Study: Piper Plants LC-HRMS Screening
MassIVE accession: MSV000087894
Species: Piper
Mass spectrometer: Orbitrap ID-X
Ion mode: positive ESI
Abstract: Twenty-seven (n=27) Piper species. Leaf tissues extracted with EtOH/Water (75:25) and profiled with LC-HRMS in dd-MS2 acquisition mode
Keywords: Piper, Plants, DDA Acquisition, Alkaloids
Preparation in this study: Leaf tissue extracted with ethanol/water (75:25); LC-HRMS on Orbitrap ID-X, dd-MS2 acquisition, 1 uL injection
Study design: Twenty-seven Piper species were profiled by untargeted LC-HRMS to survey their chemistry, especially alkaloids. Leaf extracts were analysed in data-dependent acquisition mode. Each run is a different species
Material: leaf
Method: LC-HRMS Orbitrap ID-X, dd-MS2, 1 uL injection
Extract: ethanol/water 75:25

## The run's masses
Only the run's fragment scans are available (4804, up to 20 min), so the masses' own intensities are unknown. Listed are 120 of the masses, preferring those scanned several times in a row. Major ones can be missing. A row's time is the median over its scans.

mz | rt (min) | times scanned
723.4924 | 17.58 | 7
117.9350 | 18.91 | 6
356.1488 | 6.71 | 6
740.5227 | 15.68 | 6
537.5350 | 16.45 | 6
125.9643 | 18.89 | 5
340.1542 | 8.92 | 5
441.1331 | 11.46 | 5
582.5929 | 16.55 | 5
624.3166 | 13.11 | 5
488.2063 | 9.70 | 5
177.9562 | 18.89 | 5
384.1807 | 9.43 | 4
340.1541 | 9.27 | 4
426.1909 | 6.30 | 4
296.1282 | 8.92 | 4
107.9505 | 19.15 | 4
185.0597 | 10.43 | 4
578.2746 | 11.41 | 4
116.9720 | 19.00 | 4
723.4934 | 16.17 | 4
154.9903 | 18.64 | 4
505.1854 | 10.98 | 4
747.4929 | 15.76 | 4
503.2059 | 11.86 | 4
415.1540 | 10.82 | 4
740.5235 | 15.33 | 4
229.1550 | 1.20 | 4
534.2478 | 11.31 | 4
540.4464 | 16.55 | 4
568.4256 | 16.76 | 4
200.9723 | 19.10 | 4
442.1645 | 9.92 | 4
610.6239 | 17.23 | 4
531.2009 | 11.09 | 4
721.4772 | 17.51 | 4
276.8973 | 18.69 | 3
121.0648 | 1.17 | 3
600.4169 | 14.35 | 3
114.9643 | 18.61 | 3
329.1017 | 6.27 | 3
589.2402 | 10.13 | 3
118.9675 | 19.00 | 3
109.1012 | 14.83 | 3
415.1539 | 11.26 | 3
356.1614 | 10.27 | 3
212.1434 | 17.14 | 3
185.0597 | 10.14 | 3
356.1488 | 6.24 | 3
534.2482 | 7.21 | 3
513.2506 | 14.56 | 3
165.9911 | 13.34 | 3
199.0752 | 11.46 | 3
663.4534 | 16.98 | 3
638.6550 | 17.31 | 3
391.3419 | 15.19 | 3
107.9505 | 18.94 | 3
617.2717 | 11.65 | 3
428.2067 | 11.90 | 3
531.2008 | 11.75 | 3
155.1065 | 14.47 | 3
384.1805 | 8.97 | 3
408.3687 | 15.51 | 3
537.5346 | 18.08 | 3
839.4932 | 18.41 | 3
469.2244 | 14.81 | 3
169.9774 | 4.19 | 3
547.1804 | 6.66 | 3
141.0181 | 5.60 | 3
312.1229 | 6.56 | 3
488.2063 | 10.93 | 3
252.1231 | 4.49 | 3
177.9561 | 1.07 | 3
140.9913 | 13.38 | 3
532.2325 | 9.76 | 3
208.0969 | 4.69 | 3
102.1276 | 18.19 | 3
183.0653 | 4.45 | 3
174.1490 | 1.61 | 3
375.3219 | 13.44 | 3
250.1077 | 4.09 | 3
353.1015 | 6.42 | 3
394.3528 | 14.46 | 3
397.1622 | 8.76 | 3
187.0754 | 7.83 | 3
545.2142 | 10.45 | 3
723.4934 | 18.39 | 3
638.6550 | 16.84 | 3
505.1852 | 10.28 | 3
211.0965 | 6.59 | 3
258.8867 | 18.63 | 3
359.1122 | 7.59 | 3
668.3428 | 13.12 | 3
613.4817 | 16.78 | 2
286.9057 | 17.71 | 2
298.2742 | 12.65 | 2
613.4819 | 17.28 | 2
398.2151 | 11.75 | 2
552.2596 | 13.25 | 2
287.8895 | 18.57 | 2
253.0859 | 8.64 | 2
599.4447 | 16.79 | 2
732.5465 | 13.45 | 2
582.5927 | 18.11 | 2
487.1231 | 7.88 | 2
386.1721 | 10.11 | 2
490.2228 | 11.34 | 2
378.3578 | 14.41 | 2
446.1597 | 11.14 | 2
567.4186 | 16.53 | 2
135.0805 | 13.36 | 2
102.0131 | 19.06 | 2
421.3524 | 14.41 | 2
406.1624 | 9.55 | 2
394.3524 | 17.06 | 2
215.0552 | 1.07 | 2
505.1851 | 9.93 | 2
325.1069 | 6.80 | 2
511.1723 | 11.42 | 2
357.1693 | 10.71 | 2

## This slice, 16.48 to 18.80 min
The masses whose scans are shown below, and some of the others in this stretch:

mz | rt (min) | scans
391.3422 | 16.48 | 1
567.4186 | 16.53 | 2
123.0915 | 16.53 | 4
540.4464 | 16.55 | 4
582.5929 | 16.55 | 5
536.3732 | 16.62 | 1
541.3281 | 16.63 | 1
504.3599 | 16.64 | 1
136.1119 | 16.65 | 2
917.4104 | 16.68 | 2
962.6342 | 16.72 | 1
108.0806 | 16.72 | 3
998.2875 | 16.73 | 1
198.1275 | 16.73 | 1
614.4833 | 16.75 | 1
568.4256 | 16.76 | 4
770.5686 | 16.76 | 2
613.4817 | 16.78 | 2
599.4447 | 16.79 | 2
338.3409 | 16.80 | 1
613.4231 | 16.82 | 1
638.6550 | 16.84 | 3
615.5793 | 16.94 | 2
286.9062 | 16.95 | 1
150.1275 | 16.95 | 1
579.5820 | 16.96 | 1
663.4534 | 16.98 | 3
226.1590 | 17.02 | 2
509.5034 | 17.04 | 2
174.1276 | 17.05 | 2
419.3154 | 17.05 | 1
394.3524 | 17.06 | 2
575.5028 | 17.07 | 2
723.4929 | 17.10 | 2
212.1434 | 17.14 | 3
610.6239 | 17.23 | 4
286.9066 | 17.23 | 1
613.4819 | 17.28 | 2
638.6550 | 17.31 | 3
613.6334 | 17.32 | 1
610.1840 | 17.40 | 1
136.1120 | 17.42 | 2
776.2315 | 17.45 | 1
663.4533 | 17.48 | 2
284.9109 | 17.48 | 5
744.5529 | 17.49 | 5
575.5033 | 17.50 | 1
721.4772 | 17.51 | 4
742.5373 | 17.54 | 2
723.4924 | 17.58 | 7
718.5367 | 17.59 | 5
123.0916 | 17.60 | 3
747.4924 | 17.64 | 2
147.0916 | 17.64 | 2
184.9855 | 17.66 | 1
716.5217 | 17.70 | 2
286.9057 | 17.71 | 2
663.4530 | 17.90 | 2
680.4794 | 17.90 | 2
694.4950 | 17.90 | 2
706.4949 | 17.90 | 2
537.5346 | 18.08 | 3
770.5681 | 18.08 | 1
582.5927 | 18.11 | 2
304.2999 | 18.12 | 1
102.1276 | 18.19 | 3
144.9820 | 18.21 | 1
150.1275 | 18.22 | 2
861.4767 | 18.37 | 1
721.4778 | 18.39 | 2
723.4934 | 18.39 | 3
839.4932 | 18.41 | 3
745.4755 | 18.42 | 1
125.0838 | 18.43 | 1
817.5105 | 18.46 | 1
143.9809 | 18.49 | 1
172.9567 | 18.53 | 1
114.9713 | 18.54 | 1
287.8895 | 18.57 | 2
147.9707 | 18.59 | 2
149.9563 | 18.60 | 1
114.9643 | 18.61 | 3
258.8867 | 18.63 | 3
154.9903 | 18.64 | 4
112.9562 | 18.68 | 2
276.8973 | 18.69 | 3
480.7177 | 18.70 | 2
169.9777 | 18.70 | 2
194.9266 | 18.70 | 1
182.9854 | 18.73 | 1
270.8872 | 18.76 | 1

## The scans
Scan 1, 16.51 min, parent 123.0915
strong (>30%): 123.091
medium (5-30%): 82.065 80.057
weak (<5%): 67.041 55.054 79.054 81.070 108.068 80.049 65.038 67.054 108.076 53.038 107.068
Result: Level 3: C7H10N2 | [M+H]+ | 2,3,5-Trimethylpyrazine or isomer | Cc1cnc(C)c(C)n1. (Organoheterocyclic compounds > Diazines).
Assigned peaks:
53.038 C4H5+
55.054 C4H7+
80.049 C5H6N+
82.065 C5H8N+
123.091 precursor

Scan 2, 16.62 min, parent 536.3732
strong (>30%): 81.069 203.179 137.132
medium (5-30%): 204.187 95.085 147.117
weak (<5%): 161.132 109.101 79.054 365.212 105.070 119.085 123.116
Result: Ion formula probably C34H50NO4+. (p = 0.51).
Assigned peaks:
81.069 C6H9+
95.085 C7H11+
137.132 C10H17+
147.117 C11H15+
161.132 C12H17+
203.179 C15H23+
204.187 C15H24+•

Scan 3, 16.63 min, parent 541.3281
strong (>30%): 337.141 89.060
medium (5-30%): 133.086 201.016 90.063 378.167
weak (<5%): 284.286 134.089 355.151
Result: Low-mass fragments fit 133.086 C6H13O3+, 89.060 C4H9O2+. Tentative formulas, best first: C29H50O7P+ 0.48.

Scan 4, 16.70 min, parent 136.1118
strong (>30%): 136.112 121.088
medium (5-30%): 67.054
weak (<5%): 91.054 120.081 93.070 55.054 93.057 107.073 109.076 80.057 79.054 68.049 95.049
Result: Ion formula C9H14N+; adduct and structure open. (p = 1.00).
Assigned peaks:
55.054 C4H7+
67.054 C5H7+
91.054 C7H7+
93.070 C7H9+
120.081 C8H10N+
121.088 C8H11N+•
136.112 precursor

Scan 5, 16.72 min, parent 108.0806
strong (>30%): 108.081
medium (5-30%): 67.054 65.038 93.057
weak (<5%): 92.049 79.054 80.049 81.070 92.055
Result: Ion formula C7H10N+; adduct and structure open. (p = 1.00). Class: Pyridines and derivatives.
Assigned peaks:
65.038 C5H5+
67.054 C5H7+
79.054 C6H7+
80.049 C5H6N+
92.049 C6H6N+
93.057 C6H7N+•
108.081 precursor

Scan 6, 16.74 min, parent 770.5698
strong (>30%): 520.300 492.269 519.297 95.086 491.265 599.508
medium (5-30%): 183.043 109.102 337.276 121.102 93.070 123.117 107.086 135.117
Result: Ion formula C43H81NO8P+; adduct and structure open. (p = 0.90).
Assigned peaks:
93.070 C7H9+
95.086 C7H11+
107.086 C8H11+
109.102 C8H13+
121.102 C9H13+
123.117 C9H15+
135.117 C10H15+
183.043 C12H7O2+
337.276 C24H35N+•
520.300 C25H47NO8P+

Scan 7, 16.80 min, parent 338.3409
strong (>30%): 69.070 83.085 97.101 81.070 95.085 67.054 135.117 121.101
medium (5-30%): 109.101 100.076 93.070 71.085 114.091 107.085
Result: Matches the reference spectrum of FA 22:1 amide: C22H43NO, ion [M+H]+.
Assigned peaks:
67.054 C5H7+
69.070 C5H9+
71.085 C5H11+
81.070 C6H9+
83.085 C6H11+
93.070 C7H9+
95.085 C7H11+
97.101 C7H13+
100.076 C5H10NO+
107.085 C8H11+
109.101 C8H13+
114.091 C6H12NO+
121.101 C9H13+
135.117 C10H15+

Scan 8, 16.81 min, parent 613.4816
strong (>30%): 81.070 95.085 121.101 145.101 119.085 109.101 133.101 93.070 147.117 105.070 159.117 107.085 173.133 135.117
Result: Ion C39H65O5+, likely [M+H]+ of C39H64O5; structure open. (p = 0.93). Class: Glycerolipids.
Assigned peaks:
81.070 C6H9+
93.070 C7H9+
95.085 C7H11+
105.070 C8H9+
107.085 C8H11+
109.101 C8H13+
119.085 C9H11+
121.101 C9H13+
133.101 C10H13+
135.117 C10H15+
145.101 C11H13+
147.117 C11H15+
159.117 C12H15+
173.133 C13H17+

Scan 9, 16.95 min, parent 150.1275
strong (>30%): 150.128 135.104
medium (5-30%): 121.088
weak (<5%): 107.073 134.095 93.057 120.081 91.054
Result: Ion formula C10H16N+; adduct and structure open. (p = 1.00).
Assigned peaks:
121.088 C8H11N+•
134.095 C9H12N+
135.104 C9H13N+•
150.128 precursor

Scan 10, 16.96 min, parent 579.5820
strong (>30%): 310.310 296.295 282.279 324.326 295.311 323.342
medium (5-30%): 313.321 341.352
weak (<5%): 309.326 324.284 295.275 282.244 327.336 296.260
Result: Ion C37H75N2O2+, likely [M+H]+ of C37H74N2O2; structure open. (p = 0.96). Class: Fatty Acyls.
Assigned peaks:
282.279 C18H36NO+
295.311 C19H39N2+
296.295 C19H38NO+
309.326 C20H41N2+
310.310 C20H40NO+
313.321 C19H41N2O+
323.342 C21H43N2+
324.326 C21H42NO+
341.352 C21H45N2O+

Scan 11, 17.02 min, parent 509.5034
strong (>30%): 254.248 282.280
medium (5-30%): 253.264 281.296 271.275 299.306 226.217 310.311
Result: Ion C32H65N2O2+, likely [M+H]+ of C32H64N2O2; structure open. (p = 0.94). Class: Fatty Acyls.
Assigned peaks:
226.217 C14H28NO+
253.264 C16H33N2+
254.248 C16H32NO+
Structure candidates for C32H64N2O2 [M+H]+, most likely first:
50% N-[2-(tetradecanoylamino)ethyl]hexadecanamide, CCCCCCCCCCCCCCCC(=O)NCCNC(=O)CCCCCCCCCCCCC
50% not listed

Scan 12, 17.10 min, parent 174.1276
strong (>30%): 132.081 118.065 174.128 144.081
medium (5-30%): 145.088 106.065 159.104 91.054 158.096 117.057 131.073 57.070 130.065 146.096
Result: C12H15N, seen as [M+H]+. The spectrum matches 2,2,4-Trimethyl-1,2-dihydroquinoline, CC1=CC(C)(C)Nc2ccccc21 (MSI level 2). Class: Organoheterocyclic compounds > Quinolines and derivatives.
Assigned peaks:
57.070 C4H9+
91.054 C7H7+
106.065 C7H8N+
117.057 C8H7N+•
118.065 C8H8N+
130.065 C9H8N+
131.073 C9H9N+•
132.081 C9H10N+
144.081 C10H10N+
145.088 C10H11N+•
146.096 C10H12N+
158.096 C11H12N+
159.104 C11H13N+•
174.128 precursor

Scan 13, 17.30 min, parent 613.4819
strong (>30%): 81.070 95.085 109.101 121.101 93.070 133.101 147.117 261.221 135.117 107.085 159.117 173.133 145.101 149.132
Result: Ion C39H65O5+, likely [M+H]+ of C39H64O5; structure open. (p = 0.95). Class: Glycerolipids.
Assigned peaks:
81.070 C6H9+
93.070 C7H9+
95.085 C7H11+
107.085 C8H11+
109.101 C8H13+
121.101 C9H13+
133.101 C10H13+
135.117 C10H15+
145.101 C11H13+
147.117 C11H15+
149.132 C11H17+
159.117 C12H15+
173.133 C13H17+
261.221 C18H29O+

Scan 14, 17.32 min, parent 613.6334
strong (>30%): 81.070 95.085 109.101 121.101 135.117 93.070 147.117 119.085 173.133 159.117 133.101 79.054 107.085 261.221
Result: Low-mass fragments fit 159.117 C12H15+, 147.117 C11H15+, 135.117 C10H15+, 133.101 C10H13+, 121.101 C9H13+, 119.085 C9H11+, 109.101 C8H13+, 107.085 C8H11+, 95.085 C7H11+, 93.070 C7H9+, 81.070 C6H9+, 79.054 C6H7+.

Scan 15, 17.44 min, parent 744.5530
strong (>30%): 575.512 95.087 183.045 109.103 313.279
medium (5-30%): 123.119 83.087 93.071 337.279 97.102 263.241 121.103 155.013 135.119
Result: Ion C41H79NO8P+, likely [M+H]+ of C41H78NO8P; structure open.

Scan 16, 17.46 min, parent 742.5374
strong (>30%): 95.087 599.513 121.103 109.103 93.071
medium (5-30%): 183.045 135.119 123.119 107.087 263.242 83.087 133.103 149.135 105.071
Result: Ion formula C41H77NO8P+; adduct and structure open.

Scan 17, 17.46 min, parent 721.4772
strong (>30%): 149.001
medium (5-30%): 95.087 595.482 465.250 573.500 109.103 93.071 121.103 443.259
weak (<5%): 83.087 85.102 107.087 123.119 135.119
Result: Ion formula probably C39H71NaO8P+. This ion alone may not settle the call.

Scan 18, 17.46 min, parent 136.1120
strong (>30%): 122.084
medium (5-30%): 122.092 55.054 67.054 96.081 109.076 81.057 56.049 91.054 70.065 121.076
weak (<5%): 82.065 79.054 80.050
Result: Ion formula probably C9H14N+. Some main peaks are unassigned, so the spectrum may be mixed.

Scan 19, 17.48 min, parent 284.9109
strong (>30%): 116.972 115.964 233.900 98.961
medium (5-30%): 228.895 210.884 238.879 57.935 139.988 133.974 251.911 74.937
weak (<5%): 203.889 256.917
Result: Reads as inorganic or metal-containing ion. (p = 0.80)

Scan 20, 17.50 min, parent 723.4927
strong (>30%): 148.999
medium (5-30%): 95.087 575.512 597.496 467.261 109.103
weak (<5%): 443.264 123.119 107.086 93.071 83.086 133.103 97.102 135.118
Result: Ion formula probably C39H73NaO8P+. (p = 0.58).
Structure candidates for C39H73O8P [M+Na]+, most likely first:
10% 1-palmitoyl-2-linoleoyl-glycero-3-phosphoethanol, CCCCCC=CCC=CCCCCCCCC(=O)OC(COC(=O)CCCCCCCCCCCCCCC)COP(=O)(O)OCC
4% CCCCCC=CCC=CCCCCCCCC(=O)OCC(COP(=O)(O)OCC)OC(=O)CCCCCCCCCCCCCCC
86% not listed

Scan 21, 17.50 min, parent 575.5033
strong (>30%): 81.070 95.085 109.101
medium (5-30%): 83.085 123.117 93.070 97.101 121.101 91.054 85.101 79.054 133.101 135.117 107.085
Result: Ion formula probably C37H67O4+. This spectrum alone may not be enough to confirm it. (p = 0.84).
Assigned peaks:
79.054 C6H7+
81.070 C6H9+
83.085 C6H11+
85.101 C6H13+
91.054 C7H7+
93.070 C7H9+
95.085 C7H11+
97.101 C7H13+
107.085 C8H11+
109.101 C8H13+
121.101 C9H13+
123.117 C9H15+
133.101 C10H13+
135.117 C10H15+

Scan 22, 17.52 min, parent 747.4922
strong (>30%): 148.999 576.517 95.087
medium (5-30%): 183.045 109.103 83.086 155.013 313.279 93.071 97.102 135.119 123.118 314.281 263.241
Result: Ion formula C41H73NaO8P+; adduct and structure open. This ion alone may not settle the call.

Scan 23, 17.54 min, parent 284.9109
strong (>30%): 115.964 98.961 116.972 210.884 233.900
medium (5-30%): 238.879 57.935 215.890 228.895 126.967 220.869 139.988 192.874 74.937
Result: Reads as inorganic or metal-containing ion. (p = 0.80)

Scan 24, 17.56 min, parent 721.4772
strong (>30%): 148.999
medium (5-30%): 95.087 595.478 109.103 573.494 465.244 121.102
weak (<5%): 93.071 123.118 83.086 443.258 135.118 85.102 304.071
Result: Probably PA 36:3, C39H71O8P, as [M+Na]+. This ion alone may not settle the call. (p = 0.79).
Assigned peaks:
93.071 C7H9+

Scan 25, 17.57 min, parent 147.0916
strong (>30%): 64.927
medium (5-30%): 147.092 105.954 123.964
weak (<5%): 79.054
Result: Ion formula probably C9H11N2+. This spectrum alone may not be enough to confirm it. Some main peaks are unassigned, so the spectrum may be mixed.

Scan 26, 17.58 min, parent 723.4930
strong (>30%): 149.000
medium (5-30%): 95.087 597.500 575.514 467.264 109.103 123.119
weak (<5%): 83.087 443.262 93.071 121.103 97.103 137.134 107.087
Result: Ion formula probably C39H73NaO8P+. (p = 0.58).
Assigned peaks:
149.000 C4H6O4P+
597.500 C36H70O4P+
Structure candidates for C39H73O8P [M+Na]+, most likely first:
10% 1-palmitoyl-2-linoleoyl-glycero-3-phosphoethanol, CCCCCC=CCC=CCCCCCCCC(=O)OC(COC(=O)CCCCCCCCCCCCCCC)COP(=O)(O)OCC
4% CCCCCC=CCC=CCCCCCCCC(=O)OCC(COP(=O)(O)OCC)OC(=O)CCCCCCCCCCCCCCC
86% not listed

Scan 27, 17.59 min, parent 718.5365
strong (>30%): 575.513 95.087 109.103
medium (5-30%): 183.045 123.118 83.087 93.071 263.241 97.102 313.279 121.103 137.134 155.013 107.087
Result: Ion formula probably C39H77NO8P+.

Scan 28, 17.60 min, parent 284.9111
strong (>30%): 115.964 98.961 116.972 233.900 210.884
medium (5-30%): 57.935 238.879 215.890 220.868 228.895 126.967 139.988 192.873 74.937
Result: Reads as inorganic or metal-containing ion. (p = 0.80)

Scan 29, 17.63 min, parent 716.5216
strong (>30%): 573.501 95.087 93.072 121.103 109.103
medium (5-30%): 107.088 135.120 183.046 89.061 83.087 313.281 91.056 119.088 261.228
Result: Ion C39H75NO8P+, likely [M+NH4]+ of C39H71O8P; structure open. Some main peaks are unassigned, so the spectrum may be mixed.

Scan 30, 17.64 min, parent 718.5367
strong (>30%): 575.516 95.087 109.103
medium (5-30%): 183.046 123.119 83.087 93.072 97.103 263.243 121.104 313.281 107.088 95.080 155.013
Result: Ion formula probably C39H77NO8P+. Some main peaks are unassigned, so the spectrum may be mixed.

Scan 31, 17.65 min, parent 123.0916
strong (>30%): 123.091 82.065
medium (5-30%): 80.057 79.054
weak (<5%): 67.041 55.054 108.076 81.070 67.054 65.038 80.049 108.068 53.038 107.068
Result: Tentative formulas, best first: C7H11N2+ 0.89. Top candidate: [M+H]+ of C7H10N2. Assuming C7H11N2+: assigned product ions: 82.065 C5H8N+, 81.070 C6H9+, 80.049 C5H6N+, 79.054 C6H7+, 67.054 C5H7+, 65.038 C5H5+, 55.054 C4H7+, 53.038 C4H5+. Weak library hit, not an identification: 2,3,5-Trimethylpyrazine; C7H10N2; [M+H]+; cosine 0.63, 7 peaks.

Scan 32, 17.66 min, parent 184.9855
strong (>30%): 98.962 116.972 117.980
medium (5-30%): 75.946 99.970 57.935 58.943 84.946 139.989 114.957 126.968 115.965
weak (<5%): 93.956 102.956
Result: Reads as inorganic or metal-containing ion. (p = 0.80)

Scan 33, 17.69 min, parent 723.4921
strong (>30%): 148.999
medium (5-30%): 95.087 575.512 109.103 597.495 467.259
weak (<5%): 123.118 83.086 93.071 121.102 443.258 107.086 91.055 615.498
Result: Ion formula probably C39H73NaO8P+. (p = 0.58).
Structure candidates for C39H73O8P [M+Na]+, most likely first:
10% 1-palmitoyl-2-linoleoyl-glycero-3-phosphoethanol, CCCCCC=CCC=CCCCCCCCC(=O)OC(COC(=O)CCCCCCCCCCCCCCC)COP(=O)(O)OCC
4% CCCCCC=CCC=CCCCCCCCC(=O)OCC(COP(=O)(O)OCC)OC(=O)CCCCCCCCCCCCCCC
86% not listed

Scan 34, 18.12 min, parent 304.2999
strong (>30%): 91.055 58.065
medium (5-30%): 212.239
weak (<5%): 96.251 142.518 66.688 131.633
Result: [M]+ of C21H38N: Benzododecinium, CCCCCCCCCCCC[N+](C)(C)Cc1ccccc1, or an isomer much like it. (p = 0.96). Class: Benzene and substituted derivatives.
Assigned peaks:
58.065 C3H8N+
91.055 C7H7+
Structure candidates for C21H38N [M]+, most likely first:
48% Benzododecinium, CCCCCCCCCCCC[N+](C)(C)Cc1ccccc1
52% not listed

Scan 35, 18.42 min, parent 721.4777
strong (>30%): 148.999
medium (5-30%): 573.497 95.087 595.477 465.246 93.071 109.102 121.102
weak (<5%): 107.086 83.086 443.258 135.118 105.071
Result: Ion formula C39H71NaO8P+; adduct and structure open. This ion alone may not settle the call. (p = 0.94)

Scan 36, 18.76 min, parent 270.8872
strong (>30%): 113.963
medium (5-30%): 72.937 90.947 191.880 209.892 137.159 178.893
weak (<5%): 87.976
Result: Reads as inorganic or metal-containing ion. (p = 0.80)

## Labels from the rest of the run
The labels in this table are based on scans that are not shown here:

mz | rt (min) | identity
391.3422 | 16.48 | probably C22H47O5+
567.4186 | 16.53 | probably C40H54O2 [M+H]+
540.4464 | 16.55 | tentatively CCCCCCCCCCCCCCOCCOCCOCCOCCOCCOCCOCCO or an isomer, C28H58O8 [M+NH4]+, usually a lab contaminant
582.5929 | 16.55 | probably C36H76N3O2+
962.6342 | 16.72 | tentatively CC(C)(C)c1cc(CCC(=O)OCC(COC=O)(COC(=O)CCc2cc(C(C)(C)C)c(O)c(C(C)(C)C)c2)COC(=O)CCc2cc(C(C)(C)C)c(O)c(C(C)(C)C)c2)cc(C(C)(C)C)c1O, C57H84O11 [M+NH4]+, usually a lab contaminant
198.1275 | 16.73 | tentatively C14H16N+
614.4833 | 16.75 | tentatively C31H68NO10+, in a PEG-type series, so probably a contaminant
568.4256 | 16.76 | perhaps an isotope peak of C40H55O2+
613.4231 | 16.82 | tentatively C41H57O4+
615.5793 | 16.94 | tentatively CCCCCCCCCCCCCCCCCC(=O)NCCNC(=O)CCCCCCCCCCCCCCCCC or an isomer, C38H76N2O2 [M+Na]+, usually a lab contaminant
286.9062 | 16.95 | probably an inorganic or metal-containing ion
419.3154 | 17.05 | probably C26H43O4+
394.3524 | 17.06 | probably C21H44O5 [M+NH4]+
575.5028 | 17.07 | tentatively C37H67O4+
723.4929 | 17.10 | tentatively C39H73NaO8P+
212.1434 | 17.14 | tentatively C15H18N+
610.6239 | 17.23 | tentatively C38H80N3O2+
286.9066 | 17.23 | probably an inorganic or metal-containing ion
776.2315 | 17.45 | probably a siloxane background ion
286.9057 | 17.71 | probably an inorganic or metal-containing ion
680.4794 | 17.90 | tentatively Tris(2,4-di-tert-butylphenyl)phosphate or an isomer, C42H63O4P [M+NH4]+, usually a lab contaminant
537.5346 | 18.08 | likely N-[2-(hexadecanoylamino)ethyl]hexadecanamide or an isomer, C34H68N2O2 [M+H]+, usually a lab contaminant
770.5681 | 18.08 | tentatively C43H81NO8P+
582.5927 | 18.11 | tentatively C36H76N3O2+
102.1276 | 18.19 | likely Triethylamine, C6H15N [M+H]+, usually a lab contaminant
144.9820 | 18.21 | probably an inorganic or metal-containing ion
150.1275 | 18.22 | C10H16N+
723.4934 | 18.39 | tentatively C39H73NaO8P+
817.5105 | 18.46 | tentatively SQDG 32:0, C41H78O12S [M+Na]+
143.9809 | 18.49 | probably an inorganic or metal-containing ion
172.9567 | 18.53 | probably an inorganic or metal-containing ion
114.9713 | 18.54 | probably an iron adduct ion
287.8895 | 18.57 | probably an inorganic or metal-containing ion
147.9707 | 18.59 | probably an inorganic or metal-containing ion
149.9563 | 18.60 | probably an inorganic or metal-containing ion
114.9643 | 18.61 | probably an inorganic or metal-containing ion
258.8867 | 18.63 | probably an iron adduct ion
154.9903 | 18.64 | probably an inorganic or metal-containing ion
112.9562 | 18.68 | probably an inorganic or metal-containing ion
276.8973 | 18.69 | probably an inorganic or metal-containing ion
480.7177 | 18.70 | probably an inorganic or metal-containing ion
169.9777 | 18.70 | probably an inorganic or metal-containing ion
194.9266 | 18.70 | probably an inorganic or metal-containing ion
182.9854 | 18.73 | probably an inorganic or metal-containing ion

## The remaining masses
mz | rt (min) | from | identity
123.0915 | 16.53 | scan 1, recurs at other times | tentatively 2,3,5-Trimethylpyrazine or an isomer, C7H10N2 [M+H]+ (perhaps background, or a peak's tail)
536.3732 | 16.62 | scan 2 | tentatively C34H50NO4+
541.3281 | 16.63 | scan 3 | unknown
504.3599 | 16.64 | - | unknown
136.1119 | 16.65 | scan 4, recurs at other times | C9H14N+ (perhaps background, or a peak's tail)
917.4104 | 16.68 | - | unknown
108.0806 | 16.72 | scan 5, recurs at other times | C7H10N+ (perhaps background, or a peak's tail)
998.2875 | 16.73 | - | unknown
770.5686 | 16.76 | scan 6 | C43H81NO8P+
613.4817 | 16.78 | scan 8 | probably C39H64O5 [M+H]+
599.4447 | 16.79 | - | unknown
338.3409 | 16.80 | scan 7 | putatively FA 22:1 amide, C22H43NO [M+H]+, usually a lab contaminant
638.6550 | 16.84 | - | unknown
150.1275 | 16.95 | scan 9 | C10H16N+
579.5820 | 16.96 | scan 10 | probably C37H74N2O2 [M+H]+
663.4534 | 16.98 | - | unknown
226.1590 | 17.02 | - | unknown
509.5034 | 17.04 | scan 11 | probably C32H64N2O2 [M+H]+
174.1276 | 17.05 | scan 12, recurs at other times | putatively 2,2,4-Trimethyl-1,2-dihydroquinoline, C12H15N [M+H]+, usually a lab contaminant (perhaps background, or a peak's tail)
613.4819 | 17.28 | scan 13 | probably C39H64O5 [M+H]+
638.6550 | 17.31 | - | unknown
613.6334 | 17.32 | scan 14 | unknown
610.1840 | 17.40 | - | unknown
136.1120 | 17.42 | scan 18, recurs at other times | tentatively C9H14N+ (the spectrum may be mixed) (perhaps background, or a peak's tail)
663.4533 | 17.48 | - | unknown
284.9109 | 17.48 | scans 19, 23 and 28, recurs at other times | probably an inorganic or metal-containing ion (perhaps background, or a peak's tail)
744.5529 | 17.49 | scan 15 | probably C41H78NO8P [M+H]+
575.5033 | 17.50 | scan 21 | tentatively C37H67O4+
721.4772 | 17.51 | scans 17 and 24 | likely PA 36:3, C39H71O8P [M+Na]+
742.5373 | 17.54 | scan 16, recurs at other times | probably C41H77NO8P+ (perhaps background, or a peak's tail)
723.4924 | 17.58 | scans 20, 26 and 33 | tentatively C39H73NaO8P+
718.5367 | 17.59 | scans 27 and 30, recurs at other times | tentatively C39H77NO8P+ (perhaps background, or a peak's tail)
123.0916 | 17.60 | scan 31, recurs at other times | unknown (perhaps background, or a peak's tail)
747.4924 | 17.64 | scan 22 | probably C41H73NaO8P+
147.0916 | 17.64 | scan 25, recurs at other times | tentatively C9H11N2+ (the spectrum may be mixed) (perhaps background, or a peak's tail)
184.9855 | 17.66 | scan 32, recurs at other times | probably an inorganic or metal-containing ion (perhaps background, or a peak's tail)
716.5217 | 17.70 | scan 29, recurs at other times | probably C39H71O8P [M+NH4]+ (the spectrum may be mixed) (perhaps background, or a peak's tail)
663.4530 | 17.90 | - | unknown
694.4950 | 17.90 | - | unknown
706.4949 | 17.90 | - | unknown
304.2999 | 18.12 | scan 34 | Benzododecinium or an isomer, C21H38N [M]+, usually a lab contaminant
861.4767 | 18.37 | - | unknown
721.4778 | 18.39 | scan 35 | probably C39H71NaO8P+
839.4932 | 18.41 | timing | probably [M+2Na-H]+ of the molecule that gives 817.5105 (tentatively SQDG 32:0)
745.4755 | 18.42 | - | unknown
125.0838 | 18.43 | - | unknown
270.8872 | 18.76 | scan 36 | probably an inorganic or metal-containing ion

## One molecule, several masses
- At 18.46 min, 2 masses probably come from one molecule, tentatively SQDG 32:0 (C41H78O12S): 817.5105 [M+Na]+ and 839.4932 [M+2Na-H]+.